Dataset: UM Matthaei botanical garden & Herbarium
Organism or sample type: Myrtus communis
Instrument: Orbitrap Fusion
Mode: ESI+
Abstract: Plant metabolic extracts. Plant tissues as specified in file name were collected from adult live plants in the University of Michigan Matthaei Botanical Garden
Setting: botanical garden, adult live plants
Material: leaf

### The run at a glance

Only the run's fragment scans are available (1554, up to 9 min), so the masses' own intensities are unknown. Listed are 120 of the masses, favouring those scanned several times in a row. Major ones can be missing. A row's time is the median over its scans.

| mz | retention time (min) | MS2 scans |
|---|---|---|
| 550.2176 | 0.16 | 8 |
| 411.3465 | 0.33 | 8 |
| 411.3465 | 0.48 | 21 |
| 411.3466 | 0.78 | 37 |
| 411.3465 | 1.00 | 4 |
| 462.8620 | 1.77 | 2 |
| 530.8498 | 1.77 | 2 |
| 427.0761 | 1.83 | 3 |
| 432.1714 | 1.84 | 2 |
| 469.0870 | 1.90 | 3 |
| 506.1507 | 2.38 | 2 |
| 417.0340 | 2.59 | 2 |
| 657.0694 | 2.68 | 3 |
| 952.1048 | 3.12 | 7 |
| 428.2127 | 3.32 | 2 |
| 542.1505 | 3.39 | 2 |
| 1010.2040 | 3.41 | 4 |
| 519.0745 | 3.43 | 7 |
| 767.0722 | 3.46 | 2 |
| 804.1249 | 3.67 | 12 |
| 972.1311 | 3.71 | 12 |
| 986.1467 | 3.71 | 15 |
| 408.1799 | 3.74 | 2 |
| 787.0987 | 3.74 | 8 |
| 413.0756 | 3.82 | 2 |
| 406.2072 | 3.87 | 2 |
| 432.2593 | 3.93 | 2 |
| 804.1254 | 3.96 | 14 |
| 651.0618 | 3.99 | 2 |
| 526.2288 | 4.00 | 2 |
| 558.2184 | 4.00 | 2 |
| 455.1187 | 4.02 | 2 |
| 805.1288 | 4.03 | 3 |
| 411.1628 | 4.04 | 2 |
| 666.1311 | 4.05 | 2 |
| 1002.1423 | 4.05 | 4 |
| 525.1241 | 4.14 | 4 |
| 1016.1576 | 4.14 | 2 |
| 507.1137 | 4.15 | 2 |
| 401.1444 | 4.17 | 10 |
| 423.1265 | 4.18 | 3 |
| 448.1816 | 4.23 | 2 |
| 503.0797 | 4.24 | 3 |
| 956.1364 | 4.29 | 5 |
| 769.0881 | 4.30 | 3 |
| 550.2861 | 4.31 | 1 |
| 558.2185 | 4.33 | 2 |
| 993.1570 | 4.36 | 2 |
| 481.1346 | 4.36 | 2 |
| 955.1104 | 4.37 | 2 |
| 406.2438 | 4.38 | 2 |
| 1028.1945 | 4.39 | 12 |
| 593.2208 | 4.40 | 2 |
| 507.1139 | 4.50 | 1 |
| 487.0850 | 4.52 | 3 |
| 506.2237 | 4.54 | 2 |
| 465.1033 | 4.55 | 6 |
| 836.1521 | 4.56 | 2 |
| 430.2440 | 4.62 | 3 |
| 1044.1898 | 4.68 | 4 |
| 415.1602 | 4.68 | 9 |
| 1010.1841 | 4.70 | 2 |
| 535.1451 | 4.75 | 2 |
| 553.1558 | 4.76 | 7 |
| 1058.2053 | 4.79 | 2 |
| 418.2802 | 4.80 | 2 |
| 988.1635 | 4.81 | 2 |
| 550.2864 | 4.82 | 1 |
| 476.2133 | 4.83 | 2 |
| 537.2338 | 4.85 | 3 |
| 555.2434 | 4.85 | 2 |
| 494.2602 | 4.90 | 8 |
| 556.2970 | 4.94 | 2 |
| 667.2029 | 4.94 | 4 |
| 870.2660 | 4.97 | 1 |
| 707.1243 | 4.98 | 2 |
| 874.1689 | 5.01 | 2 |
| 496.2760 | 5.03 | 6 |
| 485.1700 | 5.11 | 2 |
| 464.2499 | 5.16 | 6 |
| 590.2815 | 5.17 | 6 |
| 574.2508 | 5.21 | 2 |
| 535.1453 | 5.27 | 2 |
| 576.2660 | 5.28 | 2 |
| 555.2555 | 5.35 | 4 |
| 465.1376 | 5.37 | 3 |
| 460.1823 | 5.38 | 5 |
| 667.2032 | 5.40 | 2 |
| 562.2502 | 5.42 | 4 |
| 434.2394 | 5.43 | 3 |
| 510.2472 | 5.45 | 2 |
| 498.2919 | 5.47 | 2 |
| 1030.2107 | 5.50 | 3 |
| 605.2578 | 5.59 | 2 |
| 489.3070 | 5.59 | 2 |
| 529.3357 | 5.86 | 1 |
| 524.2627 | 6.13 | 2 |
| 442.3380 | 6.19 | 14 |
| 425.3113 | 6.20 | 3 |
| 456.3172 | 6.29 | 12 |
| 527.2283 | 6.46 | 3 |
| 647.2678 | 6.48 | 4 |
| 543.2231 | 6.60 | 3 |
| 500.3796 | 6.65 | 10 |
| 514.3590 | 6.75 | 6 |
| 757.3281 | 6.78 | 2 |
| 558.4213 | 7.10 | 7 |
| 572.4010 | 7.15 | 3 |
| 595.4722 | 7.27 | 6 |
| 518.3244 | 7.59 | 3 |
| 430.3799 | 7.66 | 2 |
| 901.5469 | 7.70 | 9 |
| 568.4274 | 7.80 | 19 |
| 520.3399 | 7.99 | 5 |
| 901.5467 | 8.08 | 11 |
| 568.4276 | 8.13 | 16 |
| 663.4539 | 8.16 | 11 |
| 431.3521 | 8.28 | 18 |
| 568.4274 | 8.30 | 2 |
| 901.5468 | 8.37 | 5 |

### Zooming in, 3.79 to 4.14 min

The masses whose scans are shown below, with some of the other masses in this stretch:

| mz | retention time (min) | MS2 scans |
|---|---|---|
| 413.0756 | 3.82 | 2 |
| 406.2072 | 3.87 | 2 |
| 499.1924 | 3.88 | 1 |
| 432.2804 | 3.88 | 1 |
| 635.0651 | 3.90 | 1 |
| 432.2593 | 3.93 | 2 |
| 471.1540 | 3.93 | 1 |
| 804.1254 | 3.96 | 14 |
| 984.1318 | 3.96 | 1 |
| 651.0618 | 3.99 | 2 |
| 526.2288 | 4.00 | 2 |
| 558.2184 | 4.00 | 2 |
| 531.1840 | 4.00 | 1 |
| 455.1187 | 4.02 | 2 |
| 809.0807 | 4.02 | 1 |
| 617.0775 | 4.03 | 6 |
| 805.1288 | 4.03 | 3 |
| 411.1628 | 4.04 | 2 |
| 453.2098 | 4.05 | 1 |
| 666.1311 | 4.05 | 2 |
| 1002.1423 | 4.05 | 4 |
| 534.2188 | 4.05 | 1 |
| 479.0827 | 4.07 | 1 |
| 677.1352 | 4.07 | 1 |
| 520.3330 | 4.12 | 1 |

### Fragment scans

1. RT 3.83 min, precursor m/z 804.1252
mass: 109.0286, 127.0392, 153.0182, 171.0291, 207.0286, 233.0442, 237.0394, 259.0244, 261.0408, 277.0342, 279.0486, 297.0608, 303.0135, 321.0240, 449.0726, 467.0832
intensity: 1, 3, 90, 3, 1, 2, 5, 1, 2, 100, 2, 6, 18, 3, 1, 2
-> Tentatively O=C(OC1OC2COC(=O)c3cc(O)c(O)c(O)c3-c3c(cc(O)c(O)c3O)C(=O)OC(C2O)C1OC(=O)c1cc(O)c(O)c(O)c1)c1cc(O)c(O)c(O)c1 or a related isomer (C34H26O22, [M+NH4]+). Likely class: Tannins.
Peak assignments:
- m/z 153.0182 C7H5O4+
- m/z 237.0394 C11H9O6+
- m/z 277.0342 C13H9O7+
- m/z 297.0608 C13H13O8+

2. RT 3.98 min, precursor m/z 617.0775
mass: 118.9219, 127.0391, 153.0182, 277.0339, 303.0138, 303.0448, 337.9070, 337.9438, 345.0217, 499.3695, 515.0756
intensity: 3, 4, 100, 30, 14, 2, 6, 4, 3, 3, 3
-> Ion formula C27H21O17+; adduct and structure open. Likely class: Tannins.
Peak assignments:
- m/z 127.0391 C6H7O3+
- m/z 153.0182 C7H5O4+
- m/z 277.0339 C13H9O7+

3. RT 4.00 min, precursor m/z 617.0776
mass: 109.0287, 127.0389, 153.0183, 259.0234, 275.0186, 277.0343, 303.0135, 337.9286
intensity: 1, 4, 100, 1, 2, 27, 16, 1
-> Ion formula C27H21O17+; adduct and structure open. Likely class: Tannins.
Peak assignments:
- m/z 127.0389 C6H7O3+
- m/z 153.0183 C7H5O4+
- m/z 277.0343 C13H9O7+

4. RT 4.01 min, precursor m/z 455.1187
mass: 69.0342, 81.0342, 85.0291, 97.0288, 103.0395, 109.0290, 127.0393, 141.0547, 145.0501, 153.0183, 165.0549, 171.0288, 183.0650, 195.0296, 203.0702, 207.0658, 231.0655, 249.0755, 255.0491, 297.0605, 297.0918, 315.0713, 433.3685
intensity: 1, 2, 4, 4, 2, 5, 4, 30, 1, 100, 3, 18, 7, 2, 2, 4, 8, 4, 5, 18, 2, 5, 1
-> C20H23O12+; most likely C20H22O12 as [M+H]+. No structure assigned.
Structure candidates for C20H22O12 [M+H]+, most likely first:
- 0.44 COc1cc(O)cc(OC2OC(COC(=O)c3cc(O)c(O)c(O)c3)C(O)C(O)C2O)c1
- 0.04 COc1cc(OC2OC(COC(=O)c3cc(O)c(O)c(O)c3)C(O)C(O)C2O)ccc1O
- 0.52 none of these
Peak assignments:
- m/z 85.0291 C4H5O2+
- m/z 109.0290 C6H5O2+
- m/z 127.0393 C6H7O3+
- m/z 141.0547 C7H9O3+
- m/z 153.0183 C7H5O4+
- m/z 171.0288 C7H7O5+
- m/z 183.0650 C9H11O4+
- m/z 231.0655 C13H11O4+
- m/z 297.0605 C13H13O8+
- m/z 315.0713 C13H15O9+

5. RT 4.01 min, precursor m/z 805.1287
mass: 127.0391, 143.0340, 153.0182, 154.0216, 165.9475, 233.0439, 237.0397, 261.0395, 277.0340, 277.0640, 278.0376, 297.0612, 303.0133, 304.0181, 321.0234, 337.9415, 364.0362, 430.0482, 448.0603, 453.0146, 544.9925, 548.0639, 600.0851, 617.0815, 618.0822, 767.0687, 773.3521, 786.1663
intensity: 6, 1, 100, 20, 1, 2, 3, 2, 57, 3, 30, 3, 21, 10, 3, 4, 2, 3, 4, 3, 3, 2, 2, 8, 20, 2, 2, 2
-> Tentatively O=C(OC1OC2COC(=O)c3cc(O)c(O)c(O)c3-c3c(cc(O)c(O)c3O)C(=O)OC(C2O)C1OC(=O)c1cc(O)c(O)c(O)c1)c1cc(O)c(O)c(O)c1 or a related isomer (C34H26O22, [M+NH4]+). What was isolated is the M+1 isotope of that ion.

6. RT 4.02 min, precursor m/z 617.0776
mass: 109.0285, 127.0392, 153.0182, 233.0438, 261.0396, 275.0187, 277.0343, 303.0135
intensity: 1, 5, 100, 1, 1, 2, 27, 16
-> Ion formula C27H21O17+; adduct and structure open. Likely class: Tannins.
Peak assignments:
- m/z 127.0392 C6H7O3+
- m/z 153.0182 C7H5O4+
- m/z 277.0343 C13H9O7+

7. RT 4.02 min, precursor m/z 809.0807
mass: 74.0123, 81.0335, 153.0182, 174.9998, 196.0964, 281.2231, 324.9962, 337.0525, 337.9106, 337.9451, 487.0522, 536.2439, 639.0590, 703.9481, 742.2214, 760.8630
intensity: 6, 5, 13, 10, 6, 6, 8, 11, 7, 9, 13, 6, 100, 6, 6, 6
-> Comes out with scan 1, and the two masses fit one molecule, C34H26O22, as [M+NH4]+ there and [M+Na]+ here. So this ion is probably C34H26NaO22+.
Peak assignments:
- m/z 81.0335 C5H5O+
- m/z 153.0182 C7H5O4+
- m/z 174.9998 C7H4NaO4+
- m/z 337.0525 C13H14NaO9+
- m/z 487.0522 C22H15O13+
- m/z 639.0590 C27H20NaO17+

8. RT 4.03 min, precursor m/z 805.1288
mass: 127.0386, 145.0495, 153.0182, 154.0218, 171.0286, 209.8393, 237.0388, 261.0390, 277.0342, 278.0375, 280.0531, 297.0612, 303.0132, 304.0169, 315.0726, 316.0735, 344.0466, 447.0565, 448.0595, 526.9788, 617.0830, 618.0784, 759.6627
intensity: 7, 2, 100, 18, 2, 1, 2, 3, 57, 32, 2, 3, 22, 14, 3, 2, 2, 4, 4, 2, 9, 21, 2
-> Tentatively O=C(OC1OC2COC(=O)c3cc(O)c(O)c(O)c3-c3c(cc(O)c(O)c3O)C(=O)OC(C2O)C1OC(=O)c1cc(O)c(O)c(O)c1)c1cc(O)c(O)c(O)c1 or a related isomer (C34H26O22, [M+NH4]+). Likely class: Tannins. What was isolated is the M+1 isotope of that ion.

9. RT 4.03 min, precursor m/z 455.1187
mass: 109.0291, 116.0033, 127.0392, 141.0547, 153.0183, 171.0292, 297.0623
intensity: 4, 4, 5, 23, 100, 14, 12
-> C20H23O12+; most likely C20H22O12 as [M+H]+. No structure assigned. Likely class: Organooxygen compounds.
Structure candidates for C20H22O12 [M+H]+, most likely first:
- 0.44 COc1cc(O)cc(OC2OC(COC(=O)c3cc(O)c(O)c(O)c3)C(O)C(O)C2O)c1
- 0.04 COc1cc(OC2OC(COC(=O)c3cc(O)c(O)c(O)c3)C(O)C(O)C2O)ccc1O
- 0.52 none of these
Peak assignments:
- m/z 109.0291 C6H5O2+
- m/z 127.0392 C6H7O3+
- m/z 141.0547 C7H9O3+
- m/z 153.0183 C7H5O4+
- m/z 171.0292 C7H7O5+
- m/z 297.0623 C13H13O8+

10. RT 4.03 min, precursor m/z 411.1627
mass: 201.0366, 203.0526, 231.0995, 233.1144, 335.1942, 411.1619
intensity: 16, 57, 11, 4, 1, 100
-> C18H28NaO9+; most likely C18H28O9 as [M+Na]+. No structure assigned.
Peak assignments:
- m/z 201.0366 C6H10NaO6+
- m/z 203.0526 C6H12NaO6+
- m/z 231.0995 C12H16NaO3+
- m/z 233.1144 C12H18NaO3+
- m/z 411.1619 precursor

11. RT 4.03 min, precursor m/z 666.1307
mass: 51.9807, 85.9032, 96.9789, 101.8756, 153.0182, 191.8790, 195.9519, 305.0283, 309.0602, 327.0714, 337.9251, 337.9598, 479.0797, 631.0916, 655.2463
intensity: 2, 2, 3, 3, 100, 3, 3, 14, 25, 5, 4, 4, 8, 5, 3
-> C28H28NO18+; most likely C28H24O18 as [M+NH4]+. No structure assigned. Likely class: Depsides and depsidones.
Peak assignments:
- m/z 153.0182 C7H5O4+
- m/z 309.0602 C14H13O8+
- m/z 327.0714 C14H15O9+

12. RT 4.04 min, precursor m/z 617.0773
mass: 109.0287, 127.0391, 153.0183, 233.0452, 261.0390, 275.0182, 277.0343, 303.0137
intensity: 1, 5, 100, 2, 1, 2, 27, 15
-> Ion formula C27H21O17+; adduct and structure open. Likely class: Tannins.
Peak assignments:
- m/z 127.0391 C6H7O3+
- m/z 153.0183 C7H5O4+
- m/z 277.0343 C13H9O7+

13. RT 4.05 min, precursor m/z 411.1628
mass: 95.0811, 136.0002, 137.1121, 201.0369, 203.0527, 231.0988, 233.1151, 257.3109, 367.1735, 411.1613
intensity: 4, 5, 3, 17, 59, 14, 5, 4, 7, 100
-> C18H28NaO9+; most likely C18H28O9 as [M+Na]+. No structure assigned.
Peak assignments:
- m/z 201.0369 C6H10NaO6+
- m/z 203.0527 C6H12NaO6+
- m/z 231.0988 C12H16NaO3+
- m/z 233.1151 C12H18NaO3+
- m/z 367.1735 C17H28NaO7+
- m/z 411.1613 precursor

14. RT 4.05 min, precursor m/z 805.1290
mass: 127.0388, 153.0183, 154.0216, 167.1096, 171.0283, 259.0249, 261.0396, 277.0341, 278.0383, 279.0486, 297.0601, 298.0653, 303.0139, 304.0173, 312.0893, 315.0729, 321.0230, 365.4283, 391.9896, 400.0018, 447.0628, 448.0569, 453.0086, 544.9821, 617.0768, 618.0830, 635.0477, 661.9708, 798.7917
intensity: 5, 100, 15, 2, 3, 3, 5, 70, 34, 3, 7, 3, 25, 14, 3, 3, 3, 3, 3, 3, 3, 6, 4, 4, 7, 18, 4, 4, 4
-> Tentatively O=C(OC1OC2COC(=O)c3cc(O)c(O)c(O)c3-c3c(cc(O)c(O)c3O)C(=O)OC(C2O)C1OC(=O)c1cc(O)c(O)c(O)c1)c1cc(O)c(O)c(O)c1 or a related isomer (C34H26O22, [M+NH4]+). Likely class: Tannins. What was isolated is the M+1 isotope of that ion.

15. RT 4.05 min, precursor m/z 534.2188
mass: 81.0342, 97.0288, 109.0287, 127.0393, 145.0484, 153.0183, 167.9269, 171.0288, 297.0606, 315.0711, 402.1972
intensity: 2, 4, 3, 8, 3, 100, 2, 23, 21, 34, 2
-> Ion formula probably C23H36NO13+.
Peak assignments:
- m/z 97.0288 C5H5O2+
- m/z 127.0393 C6H7O3+
- m/z 153.0183 C7H5O4+
- m/z 171.0288 C7H7O5+
- m/z 297.0606 C13H13O8+
- m/z 315.0711 C13H15O9+

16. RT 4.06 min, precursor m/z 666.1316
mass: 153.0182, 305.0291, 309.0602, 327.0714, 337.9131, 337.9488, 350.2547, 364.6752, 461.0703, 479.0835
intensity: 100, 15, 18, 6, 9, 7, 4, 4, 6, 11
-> C28H28NO18+; most likely C28H24O18 as [M+NH4]+. No structure assigned.
Peak assignments:
- m/z 153.0182 C7H5O4+
- m/z 305.0291 C14H9O8+
- m/z 309.0602 C14H13O8+
- m/z 327.0714 C14H15O9+
- m/z 479.0835 C21H19O13+

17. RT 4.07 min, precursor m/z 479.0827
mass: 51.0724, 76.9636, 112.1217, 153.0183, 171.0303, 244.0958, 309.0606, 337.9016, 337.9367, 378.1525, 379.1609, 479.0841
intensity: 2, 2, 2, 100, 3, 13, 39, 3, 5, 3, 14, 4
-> Candidate ion formulas, none certain: C22H23O8S2+, score 0.12. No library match.

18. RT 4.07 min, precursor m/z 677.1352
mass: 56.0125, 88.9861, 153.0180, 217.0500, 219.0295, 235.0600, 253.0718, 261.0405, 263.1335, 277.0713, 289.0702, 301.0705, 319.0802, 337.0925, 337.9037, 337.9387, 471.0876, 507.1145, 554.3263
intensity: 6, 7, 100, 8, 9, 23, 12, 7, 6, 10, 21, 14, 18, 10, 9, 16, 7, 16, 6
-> Ion formula probably C30H29O18+.
Peak assignments:
- m/z 88.9861 C2HO4+
- m/z 153.0180 C7H5O4+
- m/z 217.0500 C12H9O4+
- m/z 219.0295 C11H7O5+
- m/z 235.0600 C12H11O5+
- m/z 253.0718 C12H13O6+
- m/z 261.0405 C13H9O6+
- m/z 277.0713 C14H13O6+
- m/z 289.0702 C15H13O6+
- m/z 301.0705 C16H13O6+
- m/z 337.0925 C16H17O8+
- m/z 507.1145 C23H23O13+

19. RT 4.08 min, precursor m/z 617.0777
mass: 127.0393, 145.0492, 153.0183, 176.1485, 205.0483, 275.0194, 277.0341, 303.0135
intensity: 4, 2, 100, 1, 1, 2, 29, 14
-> Ion formula C27H21O17+; adduct and structure open. Likely class: Tannins.
Peak assignments:
- m/z 127.0393 C6H7O3+
- m/z 153.0183 C7H5O4+
- m/z 277.0341 C13H9O7+

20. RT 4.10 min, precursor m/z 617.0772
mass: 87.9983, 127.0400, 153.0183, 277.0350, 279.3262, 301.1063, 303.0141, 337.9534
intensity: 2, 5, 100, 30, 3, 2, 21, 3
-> Ion formula C27H21O17+; adduct and structure open. Likely class: Tannins.
Peak assignments:
- m/z 127.0400 C6H7O3+
- m/z 153.0183 C7H5O4+
- m/z 277.0350 C13H9O7+

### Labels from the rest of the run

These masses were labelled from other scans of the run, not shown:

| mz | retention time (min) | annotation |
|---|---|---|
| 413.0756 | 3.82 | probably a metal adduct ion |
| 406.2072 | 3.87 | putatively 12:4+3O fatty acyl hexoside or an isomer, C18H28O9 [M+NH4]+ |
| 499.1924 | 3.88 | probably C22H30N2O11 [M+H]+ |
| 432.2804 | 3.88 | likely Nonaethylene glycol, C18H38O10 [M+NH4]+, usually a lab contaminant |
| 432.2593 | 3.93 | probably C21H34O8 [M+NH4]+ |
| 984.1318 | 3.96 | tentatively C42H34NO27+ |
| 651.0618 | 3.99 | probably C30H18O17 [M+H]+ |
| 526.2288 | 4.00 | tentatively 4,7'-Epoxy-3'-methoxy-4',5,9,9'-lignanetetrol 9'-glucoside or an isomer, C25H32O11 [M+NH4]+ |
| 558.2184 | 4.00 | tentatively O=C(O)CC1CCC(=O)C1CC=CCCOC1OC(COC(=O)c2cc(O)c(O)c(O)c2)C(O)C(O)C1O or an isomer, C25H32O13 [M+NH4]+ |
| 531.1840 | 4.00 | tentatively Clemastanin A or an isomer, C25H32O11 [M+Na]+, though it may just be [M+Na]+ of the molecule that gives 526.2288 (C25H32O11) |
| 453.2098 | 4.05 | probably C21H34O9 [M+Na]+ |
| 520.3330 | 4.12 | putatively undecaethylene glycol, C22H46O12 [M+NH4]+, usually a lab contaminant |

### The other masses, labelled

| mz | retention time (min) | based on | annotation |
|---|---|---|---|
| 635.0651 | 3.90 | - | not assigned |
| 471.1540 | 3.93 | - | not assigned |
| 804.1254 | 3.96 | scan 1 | tentatively O=C(OC1OC2COC(=O)c3cc(O)c(O)c(O)c3-c3c(cc(O)c(O)c3O)C(=O)OC(C2O)C1OC(=O)c1cc(O)c(O)c(O)c1)c1cc(O)c(O)c(O)c1 or an isomer, C34H26O22 [M+NH4]+ |
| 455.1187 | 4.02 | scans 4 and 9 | probably C20H22O12 [M+H]+ |
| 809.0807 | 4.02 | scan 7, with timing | probably [M+Na]+ of the molecule that gives 804.1254 (C34H26O22) |
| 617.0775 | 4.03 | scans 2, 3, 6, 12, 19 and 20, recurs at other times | C27H21O17+ (perhaps background, or a peak's tail) |
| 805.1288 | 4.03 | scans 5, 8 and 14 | perhaps an isotope peak of C34H30NO22+ |
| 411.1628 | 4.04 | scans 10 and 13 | probably C18H28O9 [M+Na]+ |
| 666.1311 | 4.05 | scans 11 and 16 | probably C28H24O18 [M+NH4]+ |
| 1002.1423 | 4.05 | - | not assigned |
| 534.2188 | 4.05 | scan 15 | tentatively C23H36NO13+ |
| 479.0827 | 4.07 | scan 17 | not assigned |
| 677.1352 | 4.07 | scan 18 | tentatively C30H29O18+ |

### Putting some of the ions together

- At 3.96 min, 2 masses probably come from one molecule, tentatively O=C(OC1OC2COC(=O)c3cc(O)c(O)c(O)c3-c3c(cc(O)c(O)c3O)C(=O)OC(C2O)C1OC(=O)c1cc(O)c(O)c(O)c1)c1cc(O)c(O)c(O)c1 or an isomer (C34H26O22): 804.1254 [M+NH4]+ and 809.0807 [M+Na]+.